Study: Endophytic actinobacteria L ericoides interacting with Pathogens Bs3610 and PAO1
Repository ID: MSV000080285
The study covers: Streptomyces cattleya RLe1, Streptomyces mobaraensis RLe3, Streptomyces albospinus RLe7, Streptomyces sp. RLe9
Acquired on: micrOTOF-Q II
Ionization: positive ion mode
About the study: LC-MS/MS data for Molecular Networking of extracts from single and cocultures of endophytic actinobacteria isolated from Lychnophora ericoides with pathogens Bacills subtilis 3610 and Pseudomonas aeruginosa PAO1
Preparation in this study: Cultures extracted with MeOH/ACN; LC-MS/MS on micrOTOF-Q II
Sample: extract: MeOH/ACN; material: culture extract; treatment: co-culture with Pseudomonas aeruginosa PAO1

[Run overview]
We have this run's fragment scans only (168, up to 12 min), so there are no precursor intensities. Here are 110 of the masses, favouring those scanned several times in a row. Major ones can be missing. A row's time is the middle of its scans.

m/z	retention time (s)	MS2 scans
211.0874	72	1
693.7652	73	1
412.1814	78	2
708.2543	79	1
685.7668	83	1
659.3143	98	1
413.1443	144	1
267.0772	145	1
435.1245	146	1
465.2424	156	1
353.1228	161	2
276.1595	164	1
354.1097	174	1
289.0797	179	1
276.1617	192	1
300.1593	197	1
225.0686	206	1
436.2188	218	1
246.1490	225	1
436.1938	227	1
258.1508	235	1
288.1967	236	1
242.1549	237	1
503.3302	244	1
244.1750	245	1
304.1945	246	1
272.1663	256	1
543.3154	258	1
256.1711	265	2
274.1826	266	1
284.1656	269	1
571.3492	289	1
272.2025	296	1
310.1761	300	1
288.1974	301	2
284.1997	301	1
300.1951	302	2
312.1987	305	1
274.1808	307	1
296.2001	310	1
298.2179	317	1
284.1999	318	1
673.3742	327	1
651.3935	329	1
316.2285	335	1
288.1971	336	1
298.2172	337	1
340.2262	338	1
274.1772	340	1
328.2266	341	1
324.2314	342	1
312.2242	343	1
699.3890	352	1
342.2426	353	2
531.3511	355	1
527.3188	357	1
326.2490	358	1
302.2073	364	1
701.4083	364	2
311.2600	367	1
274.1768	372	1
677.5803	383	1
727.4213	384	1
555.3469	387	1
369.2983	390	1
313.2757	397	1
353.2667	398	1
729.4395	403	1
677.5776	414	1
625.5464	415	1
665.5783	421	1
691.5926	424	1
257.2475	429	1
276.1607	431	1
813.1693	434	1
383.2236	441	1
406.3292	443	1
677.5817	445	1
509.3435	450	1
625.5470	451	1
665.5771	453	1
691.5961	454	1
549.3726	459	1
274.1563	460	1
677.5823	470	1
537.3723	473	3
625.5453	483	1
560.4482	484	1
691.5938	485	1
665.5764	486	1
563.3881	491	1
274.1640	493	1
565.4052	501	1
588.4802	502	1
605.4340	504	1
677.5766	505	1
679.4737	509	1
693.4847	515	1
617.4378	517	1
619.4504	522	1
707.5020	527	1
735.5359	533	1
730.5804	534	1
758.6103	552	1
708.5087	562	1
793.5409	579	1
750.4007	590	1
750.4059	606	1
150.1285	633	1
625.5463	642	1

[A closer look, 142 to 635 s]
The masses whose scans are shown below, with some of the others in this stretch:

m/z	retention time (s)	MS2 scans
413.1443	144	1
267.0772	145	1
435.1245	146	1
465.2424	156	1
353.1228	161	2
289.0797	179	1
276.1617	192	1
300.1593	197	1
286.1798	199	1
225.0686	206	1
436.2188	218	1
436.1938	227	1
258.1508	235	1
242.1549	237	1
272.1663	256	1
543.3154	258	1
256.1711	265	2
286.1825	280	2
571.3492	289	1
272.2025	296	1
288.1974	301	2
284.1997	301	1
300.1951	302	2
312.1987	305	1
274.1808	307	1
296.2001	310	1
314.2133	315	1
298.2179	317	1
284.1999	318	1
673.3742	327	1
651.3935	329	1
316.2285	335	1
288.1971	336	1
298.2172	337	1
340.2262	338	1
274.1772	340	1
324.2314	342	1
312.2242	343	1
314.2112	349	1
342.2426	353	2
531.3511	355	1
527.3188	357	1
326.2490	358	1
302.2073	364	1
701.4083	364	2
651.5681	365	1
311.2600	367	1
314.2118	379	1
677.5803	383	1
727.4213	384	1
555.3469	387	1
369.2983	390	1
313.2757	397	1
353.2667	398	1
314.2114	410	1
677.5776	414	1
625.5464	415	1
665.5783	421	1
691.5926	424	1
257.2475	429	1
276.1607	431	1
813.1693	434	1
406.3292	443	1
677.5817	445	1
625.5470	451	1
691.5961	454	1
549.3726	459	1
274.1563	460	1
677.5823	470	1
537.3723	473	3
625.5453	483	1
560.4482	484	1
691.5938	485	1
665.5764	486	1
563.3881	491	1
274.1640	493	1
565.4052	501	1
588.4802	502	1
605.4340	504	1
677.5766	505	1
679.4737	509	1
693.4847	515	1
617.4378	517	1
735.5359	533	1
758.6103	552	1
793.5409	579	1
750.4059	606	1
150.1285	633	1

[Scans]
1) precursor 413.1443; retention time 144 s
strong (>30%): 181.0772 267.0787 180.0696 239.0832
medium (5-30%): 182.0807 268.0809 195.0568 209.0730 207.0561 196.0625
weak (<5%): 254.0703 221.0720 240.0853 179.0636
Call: No confident match or formula.

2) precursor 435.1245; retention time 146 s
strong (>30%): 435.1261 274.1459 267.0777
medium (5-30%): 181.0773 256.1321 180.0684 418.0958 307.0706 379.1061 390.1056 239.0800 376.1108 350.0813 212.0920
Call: Candidate ion formulas, none certain: C20H23N2O7S+ 0.43. Neutral losses: NH3 to 418.0958, CH3NO to 390.1056.

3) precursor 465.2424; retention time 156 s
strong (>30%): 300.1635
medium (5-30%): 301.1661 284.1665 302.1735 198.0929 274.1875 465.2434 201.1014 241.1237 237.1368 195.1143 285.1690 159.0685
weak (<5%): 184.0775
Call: Not annotated.

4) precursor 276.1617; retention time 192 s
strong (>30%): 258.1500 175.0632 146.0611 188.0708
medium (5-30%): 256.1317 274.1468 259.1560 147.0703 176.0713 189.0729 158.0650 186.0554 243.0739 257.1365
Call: Ion C16H22NO3+, likely [M+H]+ of C16H21NO3; structure open. Likely class: Quinolines and derivatives.
Assigned peaks: 146.0611 = C9H8NO+; 176.0713 = C10H10NO2+; 188.0708 = C11H10NO2+; 258.1500 = C16H20NO2+

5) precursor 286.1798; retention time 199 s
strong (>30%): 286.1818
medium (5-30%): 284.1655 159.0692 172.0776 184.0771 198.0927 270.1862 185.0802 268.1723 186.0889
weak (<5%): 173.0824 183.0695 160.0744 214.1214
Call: Precursor ion composition C18H24NO2+; no structure assigned.
Assigned peaks: 172.0776 = C11H10NO+; 184.0771 = C12H10NO+; 198.0927 = C13H12NO+; 214.1214 = C14H16NO+; 268.1723 = C18H22NO+; 286.1818 = C18H24NO2+ (precursor)

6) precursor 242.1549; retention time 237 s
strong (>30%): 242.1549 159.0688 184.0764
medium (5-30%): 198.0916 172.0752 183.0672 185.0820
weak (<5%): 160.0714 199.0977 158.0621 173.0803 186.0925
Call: Candidate ion formulas, none certain: C16H20NO+ 0.93. Top candidate: [M+H]+ of C16H19NO. Assuming C16H20NO+: fragment formulas: 198.0916 C13H12NO+, 186.0925 C12H12NO+, 184.0764 C12H10NO+, 172.0752 C11H10NO+, 158.0621 C10H8NO+.

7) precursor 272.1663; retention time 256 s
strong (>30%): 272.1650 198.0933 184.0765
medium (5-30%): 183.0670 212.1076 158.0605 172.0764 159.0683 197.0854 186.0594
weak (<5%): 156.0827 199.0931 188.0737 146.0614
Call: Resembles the [M+H]+ spectrum of a known compound (CCCCCC=CCc1c(C)c(O)c2ccccc2[n+]1[O-], m/z 286.1802); the precursor differs by -CH2. That gives C17H21NO2 ([M+H]+). The formula is firmer than the structure.
Assigned peaks: 146.0614 = C9H8NO+; 156.0827 = C11H10N+; 158.0605 = C10H8NO+; 172.0764 = C11H10NO+; 184.0765 = C12H10NO+; 188.0737 = C11H10NO2+; 198.0933 = C13H12NO+; 212.1076 = C14H14NO+; 272.1650 = C17H22NO2+ (precursor)

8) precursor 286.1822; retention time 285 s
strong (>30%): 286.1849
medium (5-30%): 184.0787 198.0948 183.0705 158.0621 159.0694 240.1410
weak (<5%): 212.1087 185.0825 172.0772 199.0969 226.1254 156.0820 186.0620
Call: Ion formula C18H24NO2+; adduct and structure open.
Assigned peaks: 156.0820 = C11H10N+; 158.0621 = C10H8NO+; 172.0772 = C11H10NO+; 184.0787 = C12H10NO+; 198.0948 = C13H12NO+; 212.1087 = C14H14NO+; 226.1254 = C15H16NO+; 240.1410 = C16H18NO+; 286.1849 = C18H24NO2+ (precursor)

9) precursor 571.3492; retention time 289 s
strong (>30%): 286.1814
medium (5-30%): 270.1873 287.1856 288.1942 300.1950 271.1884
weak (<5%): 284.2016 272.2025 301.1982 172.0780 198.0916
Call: Ion formula probably C36H47N2O4+. This ion alone may not settle the call.
Assigned peaks: 270.1873 = C18H24NO+; 272.2025 = C18H26NO+; 284.2016 = C19H26NO+; 286.1814 = C18H24NO2+; 288.1942 = C18H26NO2+; 300.1950 = C19H26NO2+

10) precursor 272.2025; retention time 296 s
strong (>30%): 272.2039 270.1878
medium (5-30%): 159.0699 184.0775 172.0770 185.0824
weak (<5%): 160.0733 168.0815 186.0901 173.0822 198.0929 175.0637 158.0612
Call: Tentatively 2-Nonylquinolin-4(1h)-One, CCCCCCCCCc1cc(=O)c2ccccc2[nH]1 (C18H25NO, [M+H]+).

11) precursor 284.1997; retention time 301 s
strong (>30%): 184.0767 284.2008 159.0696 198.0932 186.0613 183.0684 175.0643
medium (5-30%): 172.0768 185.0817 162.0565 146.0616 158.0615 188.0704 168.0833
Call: Candidate ion formulas, none certain: C19H26NO+ 0.38.

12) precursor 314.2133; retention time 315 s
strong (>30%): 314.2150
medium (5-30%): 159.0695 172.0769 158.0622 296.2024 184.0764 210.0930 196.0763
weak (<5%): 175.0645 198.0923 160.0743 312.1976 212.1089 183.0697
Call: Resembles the [M+H]+ spectrum of a known compound (CCCCCC=CCc1c(C)c(O)c2ccccc2[n+]1[O-], m/z 286.1802); the precursor differs by +C2H4. Ion C20H28NO2+, neutral C20H27NO2. The formula is firmer than the structure.
Assigned peaks: 158.0622 = C10H8NO+; 172.0769 = C11H10NO+; 184.0764 = C12H10NO+; 198.0923 = C13H12NO+; 212.1089 = C14H14NO+; 296.2024 = C20H26NO+; 314.2150 = C20H28NO2+ (precursor)

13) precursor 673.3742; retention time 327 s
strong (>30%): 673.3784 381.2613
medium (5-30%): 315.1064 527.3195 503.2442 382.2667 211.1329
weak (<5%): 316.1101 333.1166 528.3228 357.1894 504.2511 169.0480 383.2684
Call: [M+Na]+ of C32H58O13; a weak lead is Rha-Rha-C10-C10, CCCCCCCC(CC(=O)O)OC(=O)CC(CCCCCCC)OC1OC(C)C(O)C(O)C1OC1OC(C)C(O)C(O)C1O or something close to it.
Assigned peaks: 169.0480 = C6H10NaO4+; 503.2442 = C22H40NaO11+; 527.3195 = C26H48NaO9+; 673.3784 = C32H58NaO13+ (precursor)

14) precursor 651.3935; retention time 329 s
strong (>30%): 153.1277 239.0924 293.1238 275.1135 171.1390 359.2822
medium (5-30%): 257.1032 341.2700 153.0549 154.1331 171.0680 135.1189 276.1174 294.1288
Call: Comes out with scan 13, and together they fit one molecule, C32H58O13, as [M+Na]+ there and [M+H]+ here. The ion is then C32H59O13+.
Possible structures for C32H58O13 [M+H]+ (probability): Rha-Rha-C10-C10, CCCCCCCC(CC(=O)O)OC(=O)CC(CCCCCCC)OC1OC(C)C(O)C(O)C1OC1OC(C)C(O)C(O)C1O, p=0.49; CCCCCCCC(CC(=O)O)OC(=O)CC(CCCCCCC)OC1OC(C)C(O)C(OC2OC(C)C(O)C(O)C2O)C1O, p=0.08; not listed, p=0.43
Assigned peaks: 135.1189 = C10H15+; 153.0549 = C8H9O3+; 153.1277 = C10H17O+; 171.0680 = C8H11O4+; 171.1390 = C10H19O2+; 239.0924 = C12H15O5+; 257.1032 = C12H17O6+; 275.1135 = C12H19O7+; 293.1238 = C12H21O8+; 341.2700 = C20H37O4+; 359.2822 = C20H39O5+

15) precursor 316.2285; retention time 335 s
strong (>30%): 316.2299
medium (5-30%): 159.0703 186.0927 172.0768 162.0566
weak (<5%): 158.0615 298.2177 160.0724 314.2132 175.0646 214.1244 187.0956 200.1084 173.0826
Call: Ion C20H30NO2+, likely [M+H]+ of C20H29NO2; structure open. Likely class: Quinolines and derivatives.
Possible structures for C20H29NO2 [M+H]+ (probability): CCCCCCCCCCCc1cc(O)c2ccccc2[n+]1[O-] (in silico), p=0.13; not listed, p=0.87
Assigned peaks: 158.0615 = C10H8NO+; 162.0566 = C9H8NO2+; 172.0768 = C11H10NO+; 186.0927 = C12H12NO+; 200.1084 = C13H14NO+; 214.1244 = C14H16NO+; 298.2177 = C20H28NO+; 316.2299 = C20H30NO2+ (precursor)

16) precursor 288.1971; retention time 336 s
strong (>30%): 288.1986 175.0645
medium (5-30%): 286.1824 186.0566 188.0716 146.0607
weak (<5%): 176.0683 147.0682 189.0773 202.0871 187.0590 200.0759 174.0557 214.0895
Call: Ion formula C18H26NO2+; adduct and structure open.
Assigned peaks: 146.0607 = C9H8NO+; 188.0716 = C11H10NO2+; 202.0871 = C12H12NO2+; 288.1986 = C18H26NO2+ (precursor)

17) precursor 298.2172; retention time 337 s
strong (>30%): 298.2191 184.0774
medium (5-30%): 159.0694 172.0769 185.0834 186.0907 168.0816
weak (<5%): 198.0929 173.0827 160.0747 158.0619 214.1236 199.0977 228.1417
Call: Comes out with scan 15, and the two masses fit one molecule, C20H29NO2, as [M+H]+ there and [M+H-H2O]+ here. Going by this scan only: Level 3: C20H27NO | [M+H]+ | CCCCCCCCC=CCc1cc(=O)c2ccccc2[nH]1 or isomer The spectrum does not place double bonds or branches.
Assigned peaks: 158.0619 = C10H8NO+; 172.0769 = C11H10NO+; 184.0774 = C12H10NO+; 186.0907 = C12H12NO+; 198.0929 = C13H12NO+; 214.1236 = C14H16NO+; 228.1417 = C15H18NO+; 298.2191 = C20H28NO+ (precursor)

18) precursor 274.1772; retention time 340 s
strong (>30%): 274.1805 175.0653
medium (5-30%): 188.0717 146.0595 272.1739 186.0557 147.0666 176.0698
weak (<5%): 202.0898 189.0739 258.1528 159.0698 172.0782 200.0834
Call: Ion formula probably C17H24NO2+.
Assigned peaks: 146.0595 = C9H8NO+; 188.0717 = C11H10NO2+; 258.1528 = C16H20NO2+

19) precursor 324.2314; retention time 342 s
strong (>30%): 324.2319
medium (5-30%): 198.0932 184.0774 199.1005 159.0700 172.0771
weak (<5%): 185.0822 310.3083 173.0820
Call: Ion formula C22H30NO+; adduct and structure open. Likely class: Quinolines and derivatives.
Assigned peaks: 172.0771 = C11H10NO+; 184.0774 = C12H10NO+; 198.0932 = C13H12NO+; 324.2319 = C22H30NO+ (precursor)

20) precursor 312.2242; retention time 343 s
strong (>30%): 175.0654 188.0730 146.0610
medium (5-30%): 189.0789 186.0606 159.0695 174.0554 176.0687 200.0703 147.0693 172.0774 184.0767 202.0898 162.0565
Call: Reads as calcium adduct ion (CaC16H34NO2+).

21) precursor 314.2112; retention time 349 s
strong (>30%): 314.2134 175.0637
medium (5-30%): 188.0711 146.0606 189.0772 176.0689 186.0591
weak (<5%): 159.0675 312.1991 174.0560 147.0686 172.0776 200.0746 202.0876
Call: Ion C20H28NO2+, likely [M+H]+ of C20H27NO2; structure open. Likely class: Quinolines and derivatives.
Possible structures for C20H27NO2 [M+H]+ (probability): 1-hydroxy-2-[(Z)-undec-4-enyl]quinolin-4-one, CCCCCCC=CCCCc1cc(=O)c2ccccc2n1O, p=0.17; CCCCCCC=CCCCc1[nH]c2ccccc2c(=O)c1O (in silico), p=0.03; not listed, p=0.80
Assigned peaks: 146.0606 = C9H8NO+; 172.0776 = C11H10NO+; 174.0560 = C10H8NO2+; 188.0711 = C11H10NO2+; 202.0876 = C12H12NO2+; 314.2134 = C20H28NO2+ (precursor)

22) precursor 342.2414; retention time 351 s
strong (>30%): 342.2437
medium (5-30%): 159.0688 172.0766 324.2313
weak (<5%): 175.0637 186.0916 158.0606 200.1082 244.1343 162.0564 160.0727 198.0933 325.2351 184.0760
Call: Ion C22H32NO2+, likely [M+H]+ of C22H31NO2; structure open.
Assigned peaks: 158.0606 = C10H8NO+; 162.0564 = C9H8NO2+; 172.0766 = C11H10NO+; 184.0760 = C12H10NO+; 186.0916 = C12H12NO+; 198.0933 = C13H12NO+; 200.1082 = C13H14NO+; 244.1343 = C15H18NO2+; 324.2313 = C22H30NO+; 342.2437 = C22H32NO2+ (precursor)

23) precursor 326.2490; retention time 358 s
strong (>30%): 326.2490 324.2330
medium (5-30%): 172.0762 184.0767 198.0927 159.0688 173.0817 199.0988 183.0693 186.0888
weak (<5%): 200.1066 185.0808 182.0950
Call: Candidate ion formulas, none certain: C22H32NO+ 0.80. Top candidate: [M+H]+ of C22H31NO. Assuming C22H32NO+: fragments: 200.1066 C13H14NO+, 198.0927 C13H12NO+, 184.0767 C12H10NO+, 172.0762 C11H10NO+.

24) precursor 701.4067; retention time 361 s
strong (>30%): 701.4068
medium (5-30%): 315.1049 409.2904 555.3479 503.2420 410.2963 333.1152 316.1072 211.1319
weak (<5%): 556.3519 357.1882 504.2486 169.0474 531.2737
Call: [M+Na]+ of C34H62O13; a weak lead is CCCCCCCCCC(CC(=O)O)OC(=O)CC(CCCCCCC)OC1OC(C)C(O)C(O)C1OC1OC(C)C(O)C(O)C1O or something close to it.
Possible structures for C34H62O13 [M+Na]+ (probability): CCCCCCCCCC(CC(=O)O)OC(=O)CC(CCCCCCC)OC1OC(C)C(O)C(O)C1OC1OC(C)C(O)C(O)C1O, p=0.38; not listed, p=0.62
Assigned peaks: 169.0474 = C6H10NaO4+; 409.2904 = C22H42NaO5+; 555.3479 = C28H52NaO9+; 701.4068 = C34H62NaO13+ (precursor)

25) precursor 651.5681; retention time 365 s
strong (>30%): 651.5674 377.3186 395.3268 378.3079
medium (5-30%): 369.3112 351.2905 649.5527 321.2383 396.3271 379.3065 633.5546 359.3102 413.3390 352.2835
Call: Candidate ion formulas, none certain: C39H75N2O5+ 0.59. Top candidate: [M+H]+ of C39H74N2O5. Assuming C39H75N2O5+: assigned ions: 633.5546 C39H73N2O4+, 413.3390 C23H45N2O4+, 395.3268 C23H43N2O3+, 377.3186 C23H41N2O2+, 369.3112 C21H41N2O3+, 352.2835 C21H38NO3+, 321.2383 C15H33N2O5+. Neutral losses: H2O to 633.5546.

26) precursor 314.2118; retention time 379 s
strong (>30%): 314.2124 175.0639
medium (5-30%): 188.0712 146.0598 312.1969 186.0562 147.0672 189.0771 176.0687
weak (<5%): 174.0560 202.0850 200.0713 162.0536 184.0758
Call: Ion C20H28NO2+, likely [M+H]+ of C20H27NO2; structure open.
Possible structures for C20H27NO2 [M+H]+ (probability): CCCCCCCCCC=Cc1cc(=O)c2ccccc2n1O (in silico), p=0.15; not listed, p=0.85
Assigned peaks: 146.0598 = C9H8NO+; 174.0560 = C10H8NO2+; 186.0562 = C11H8NO2+; 188.0712 = C11H10NO2+; 200.0713 = C12H10NO2+; 202.0850 = C12H12NO2+; 314.2124 = C20H28NO2+ (precursor)

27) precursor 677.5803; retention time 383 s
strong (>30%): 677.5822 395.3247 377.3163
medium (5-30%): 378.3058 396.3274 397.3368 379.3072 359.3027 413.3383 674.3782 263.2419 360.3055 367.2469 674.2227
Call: [M+H]+ of C41H76N2O5; a weak lead is CCCCCCCCC=CCCCCCCCC(=O)OC(C=CCCCCCCCC)CCCCCCC(=O)NC(CCCN)C(=O)O or something close to it.
Possible structures for C41H76N2O5 [M+H]+ (probability): CCCCCCCCC=CCCCCCCCC(=O)OC(C=CCCCCCCCC)CCCCCCC(=O)NC(CCCN)C(=O)O, p=0.24; not listed, p=0.76
Assigned peaks: 377.3163 = C23H41N2O2+; 378.3058 = C23H40NO3+; 395.3247 = C23H43N2O3+; 397.3368 = C24H45O4+; 413.3383 = C23H45N2O4+; 677.5822 = C41H77N2O5+ (precursor)

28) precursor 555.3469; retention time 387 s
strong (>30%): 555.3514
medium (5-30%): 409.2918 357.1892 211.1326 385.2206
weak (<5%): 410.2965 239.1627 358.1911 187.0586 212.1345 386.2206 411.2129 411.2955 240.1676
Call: [M+Na]+ of C28H52O9; a weak lead is CCCCCCCCCC(CC(=O)O)OC(=O)CC(CCCCCCC)OC1OC(C)C(O)C(O)C1O or something close to it.
Possible structures for C28H52O9 [M+Na]+ (probability): CCCCCCCCCC(CC(=O)O)OC(=O)CC(CCCCCCC)OC1OC(C)C(O)C(O)C1O, p=0.40; CCCCCCCCCC(CC(=O)OC(CCCCCCC)CC(=O)O)OC1OC(C)C(O)C(O)C1O, p=0.15; not listed, p=0.45
Assigned peaks: 187.0586 = C6H12NaO5+; 409.2918 = C22H42NaO5+; 555.3514 = C28H52NaO9+ (precursor)

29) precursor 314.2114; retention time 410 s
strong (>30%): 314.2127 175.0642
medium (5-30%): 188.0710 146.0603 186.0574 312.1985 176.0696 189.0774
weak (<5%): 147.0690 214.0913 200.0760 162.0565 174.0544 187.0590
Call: Ion C20H28NO2+, likely [M+H]+ of C20H27NO2; structure open.
Possible structures for C20H27NO2 [M+H]+ (probability): 1-hydroxy-2-[(Z)-undec-4-enyl]quinolin-4-one, CCCCCCC=CCCCc1cc(=O)c2ccccc2n1O, p=0.14; 1-methoxy-3-methyl-2-[(E)-non-2-enyl]quinolin-4-one, CCCCCCC=CCc1c(C)c(=O)c2ccccc2n1OC, p=0.04; not listed, p=0.82
Assigned peaks: 146.0603 = C9H8NO+; 162.0565 = C9H8NO2+; 174.0544 = C10H8NO2+; 186.0574 = C11H8NO2+; 188.0710 = C11H10NO2+; 314.2127 = C20H28NO2+ (precursor)

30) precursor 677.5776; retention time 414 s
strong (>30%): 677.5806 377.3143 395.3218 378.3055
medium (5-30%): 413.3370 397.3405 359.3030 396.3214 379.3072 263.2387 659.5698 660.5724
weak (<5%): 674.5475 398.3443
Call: [M+H]+ of C41H76N2O5; a weak lead is CCCCCCCCC=CCCCCCCCC(=O)OC(C=CCCCCCCCC)CCCCCCC(=O)NC(CCCN)C(=O)O or something close to it.
Possible structures for C41H76N2O5 [M+H]+ (probability): CCCCCCCCC=CCCCCCCCC(=O)OC(C=CCCCCCCCC)CCCCCCC(=O)NC(CCCN)C(=O)O, p=0.24; not listed, p=0.76
Assigned peaks: 263.2387 = C18H31O+; 378.3055 = C23H40NO3+; 395.3218 = C24H43O4+; 397.3405 = C23H45N2O3+; 413.3370 = C23H45N2O4+; 659.5698 = C41H75N2O4+; 677.5806 = C41H77N2O5+ (precursor)

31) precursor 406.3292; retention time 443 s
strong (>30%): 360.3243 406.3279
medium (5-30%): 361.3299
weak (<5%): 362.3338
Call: [M+Na]+ of C23H45NO3; a weak lead is 4-hydroxy-1-octadecylpyrrolidine-2-carboxylic acid, CCCCCCCCCCCCCCCCCCN1CC(O)CC1C(=O)O or something close to it.
Assigned peaks: 360.3243 = C22H43NNaO+; 406.3279 = C23H45NNaO3+ (precursor)

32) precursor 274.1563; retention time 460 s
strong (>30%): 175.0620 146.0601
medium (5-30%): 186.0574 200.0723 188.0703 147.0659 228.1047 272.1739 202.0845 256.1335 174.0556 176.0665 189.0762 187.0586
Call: Candidate ion formulas, none certain: C15H20N3O2+ 0.65. Top candidate: [M+H]+ of C15H19N3O2. Assuming C15H20N3O2+: peaks explained: 228.1047 C14H14NO2+, 200.0723 C12H10NO2+, 188.0703 C11H10NO2+, 186.0574 C11H8NO2+, 174.0556 C10H8NO2+, 146.0601 C9H8NO+.

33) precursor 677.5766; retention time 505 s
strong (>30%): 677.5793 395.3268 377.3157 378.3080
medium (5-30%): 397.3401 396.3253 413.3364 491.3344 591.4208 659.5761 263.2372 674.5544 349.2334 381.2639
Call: [M+H]+ of C41H76N2O5; a weak lead is CCCCCCCCC=CCCCCCCCC(=O)OC(C=CCCCCCCCC)CCCCCCC(=O)NC(CCCN)C(=O)O or something close to it.
Possible structures for C41H76N2O5 [M+H]+ (probability): CCCCCCCCC=CCCCCCCCC(=O)OC(C=CCCCCCCCC)CCCCCCC(=O)NC(CCCN)C(=O)O, p=0.27; not listed, p=0.73
Assigned peaks: 381.2639 = C22H37O5+; 395.3268 = C23H43N2O3+; 397.3401 = C23H45N2O3+; 413.3364 = C23H45N2O4+; 659.5761 = C41H75N2O4+; 677.5793 = C41H77N2O5+ (precursor)

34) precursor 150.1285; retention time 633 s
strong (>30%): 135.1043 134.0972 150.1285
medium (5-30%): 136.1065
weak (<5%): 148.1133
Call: Ion formula C10H16N+; adduct and structure open.
Assigned peaks: 134.0972 = C9H12N+; 150.1285 = C10H16N+ (precursor)

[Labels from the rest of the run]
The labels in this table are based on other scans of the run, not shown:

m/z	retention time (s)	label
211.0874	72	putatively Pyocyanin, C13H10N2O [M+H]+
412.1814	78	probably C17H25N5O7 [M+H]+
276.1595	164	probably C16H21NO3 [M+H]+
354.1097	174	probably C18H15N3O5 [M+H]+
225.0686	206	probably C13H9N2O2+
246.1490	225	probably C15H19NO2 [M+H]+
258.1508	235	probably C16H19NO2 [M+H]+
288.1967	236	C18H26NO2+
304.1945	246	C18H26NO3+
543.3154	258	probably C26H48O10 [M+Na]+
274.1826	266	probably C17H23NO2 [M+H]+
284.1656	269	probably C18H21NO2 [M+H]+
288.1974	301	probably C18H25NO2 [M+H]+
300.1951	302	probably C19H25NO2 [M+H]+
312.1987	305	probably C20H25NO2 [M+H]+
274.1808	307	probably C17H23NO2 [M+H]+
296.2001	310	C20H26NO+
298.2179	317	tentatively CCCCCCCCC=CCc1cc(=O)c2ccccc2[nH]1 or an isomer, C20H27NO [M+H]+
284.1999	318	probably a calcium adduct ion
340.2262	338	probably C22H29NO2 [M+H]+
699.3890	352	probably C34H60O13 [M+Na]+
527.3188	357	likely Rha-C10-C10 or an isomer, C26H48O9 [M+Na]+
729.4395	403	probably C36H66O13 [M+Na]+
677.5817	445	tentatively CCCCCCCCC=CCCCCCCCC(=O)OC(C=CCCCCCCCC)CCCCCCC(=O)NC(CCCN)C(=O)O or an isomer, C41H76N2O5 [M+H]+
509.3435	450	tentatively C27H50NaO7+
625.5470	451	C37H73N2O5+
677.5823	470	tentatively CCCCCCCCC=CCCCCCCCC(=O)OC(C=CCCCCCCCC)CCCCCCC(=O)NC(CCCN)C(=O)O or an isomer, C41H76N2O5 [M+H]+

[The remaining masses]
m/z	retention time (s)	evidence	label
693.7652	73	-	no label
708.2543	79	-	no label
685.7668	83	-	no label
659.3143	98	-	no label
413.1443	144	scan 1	no label
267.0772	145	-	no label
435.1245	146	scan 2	no label
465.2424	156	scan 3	no label
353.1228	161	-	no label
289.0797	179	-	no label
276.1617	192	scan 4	probably C16H21NO3 [M+H]+
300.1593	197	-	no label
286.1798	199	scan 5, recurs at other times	C18H24NO2+ (perhaps background, or a peak's tail)
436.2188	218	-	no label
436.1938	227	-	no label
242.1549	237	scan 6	no label
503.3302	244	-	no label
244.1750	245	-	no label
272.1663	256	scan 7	probably C17H21NO2 [M+H]+
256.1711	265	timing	probably [M+H-H2O]+ of the molecule that gives 274.1826 (C17H23NO2)
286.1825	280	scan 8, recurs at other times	C18H24NO2+ (perhaps background, or a peak's tail)
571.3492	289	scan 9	tentatively C36H47N2O4+
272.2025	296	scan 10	tentatively 2-Nonylquinolin-4(1h)-One, C18H25NO [M+H]+
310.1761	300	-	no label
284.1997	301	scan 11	no label
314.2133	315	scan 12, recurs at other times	probably C20H27NO2 [M+H]+ (perhaps background, or a peak's tail)
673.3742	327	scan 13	tentatively Rha-Rha-C10-C10 or an isomer, C32H58O13 [M+Na]+
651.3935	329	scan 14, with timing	probably [M+H]+ of the molecule that gives 673.3742 (tentatively Rha-Rha-C10-C10 or an isomer)
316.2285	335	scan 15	probably C20H29NO2 [M+H]+
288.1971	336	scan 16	C18H26NO2+
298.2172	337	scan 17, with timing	tentatively CCCCCCCCC=CCc1cc(=O)c2ccccc2[nH]1 or an isomer, C20H27NO [M+H]+, though it may just be [M+H-H2O]+ of the molecule that gives 316.2285 (C20H29NO2)
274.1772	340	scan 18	tentatively C17H24NO2+
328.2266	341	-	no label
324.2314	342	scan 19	C22H30NO+
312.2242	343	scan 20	probably a calcium adduct ion
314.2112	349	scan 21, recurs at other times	probably C20H27NO2 [M+H]+ (perhaps background, or a peak's tail)
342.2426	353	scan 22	probably C22H31NO2 [M+H]+
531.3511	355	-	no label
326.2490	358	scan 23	no label
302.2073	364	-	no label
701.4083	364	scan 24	tentatively CCCCCCCCCC(CC(=O)O)OC(=O)CC(CCCCCCC)OC1OC(C)C(O)C(O)C1OC1OC(C)C(O)C(O)C1O or an isomer, C34H62O13 [M+Na]+
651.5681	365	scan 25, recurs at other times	no label (perhaps background, or a peak's tail)
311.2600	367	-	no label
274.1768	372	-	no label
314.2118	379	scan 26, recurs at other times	probably C20H27NO2 [M+H]+ (perhaps background, or a peak's tail)
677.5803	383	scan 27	tentatively CCCCCCCCC=CCCCCCCCC(=O)OC(C=CCCCCCCCC)CCCCCCC(=O)NC(CCCN)C(=O)O or an isomer, C41H76N2O5 [M+H]+
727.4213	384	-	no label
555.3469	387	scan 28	tentatively CCCCCCCCCC(CC(=O)O)OC(=O)CC(CCCCCCC)OC1OC(C)C(O)C(O)C1O or an isomer, C28H52O9 [M+Na]+
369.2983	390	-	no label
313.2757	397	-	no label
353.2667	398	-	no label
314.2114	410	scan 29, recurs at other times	probably C20H27NO2 [M+H]+ (perhaps background, or a peak's tail)
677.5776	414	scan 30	tentatively CCCCCCCCC=CCCCCCCCC(=O)OC(C=CCCCCCCCC)CCCCCCC(=O)NC(CCCN)C(=O)O or an isomer, C41H76N2O5 [M+H]+
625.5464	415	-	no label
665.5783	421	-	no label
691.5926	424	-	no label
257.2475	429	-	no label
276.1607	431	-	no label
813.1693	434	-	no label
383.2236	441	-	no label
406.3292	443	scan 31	tentatively 4-hydroxy-1-octadecylpyrrolidine-2-carboxylic acid or an isomer, C23H45NO3 [M+Na]+
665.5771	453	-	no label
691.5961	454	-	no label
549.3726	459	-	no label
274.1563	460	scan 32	no label
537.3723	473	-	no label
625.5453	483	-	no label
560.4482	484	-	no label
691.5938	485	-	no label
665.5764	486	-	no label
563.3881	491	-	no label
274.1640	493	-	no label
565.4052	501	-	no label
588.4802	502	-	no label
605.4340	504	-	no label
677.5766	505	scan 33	tentatively CCCCCCCCC=CCCCCCCCC(=O)OC(C=CCCCCCCCC)CCCCCCC(=O)NC(CCCN)C(=O)O or an isomer, C41H76N2O5 [M+H]+
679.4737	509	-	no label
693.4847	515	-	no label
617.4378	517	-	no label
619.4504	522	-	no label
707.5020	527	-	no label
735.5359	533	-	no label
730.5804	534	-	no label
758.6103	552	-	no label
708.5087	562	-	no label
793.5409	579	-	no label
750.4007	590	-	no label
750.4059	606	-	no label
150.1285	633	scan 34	C10H16N+
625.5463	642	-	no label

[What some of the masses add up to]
- At 266 s, 2 masses probably come from one molecule, C17H23NO2: 274.1826 [M+H]+ and 256.1711 [M+H-H2O]+.
- At 327 s, 2 masses probably come from one molecule, tentatively Rha-Rha-C10-C10 or an isomer (C32H58O13): 673.3742 [M+Na]+ and 651.3935 [M+H]+.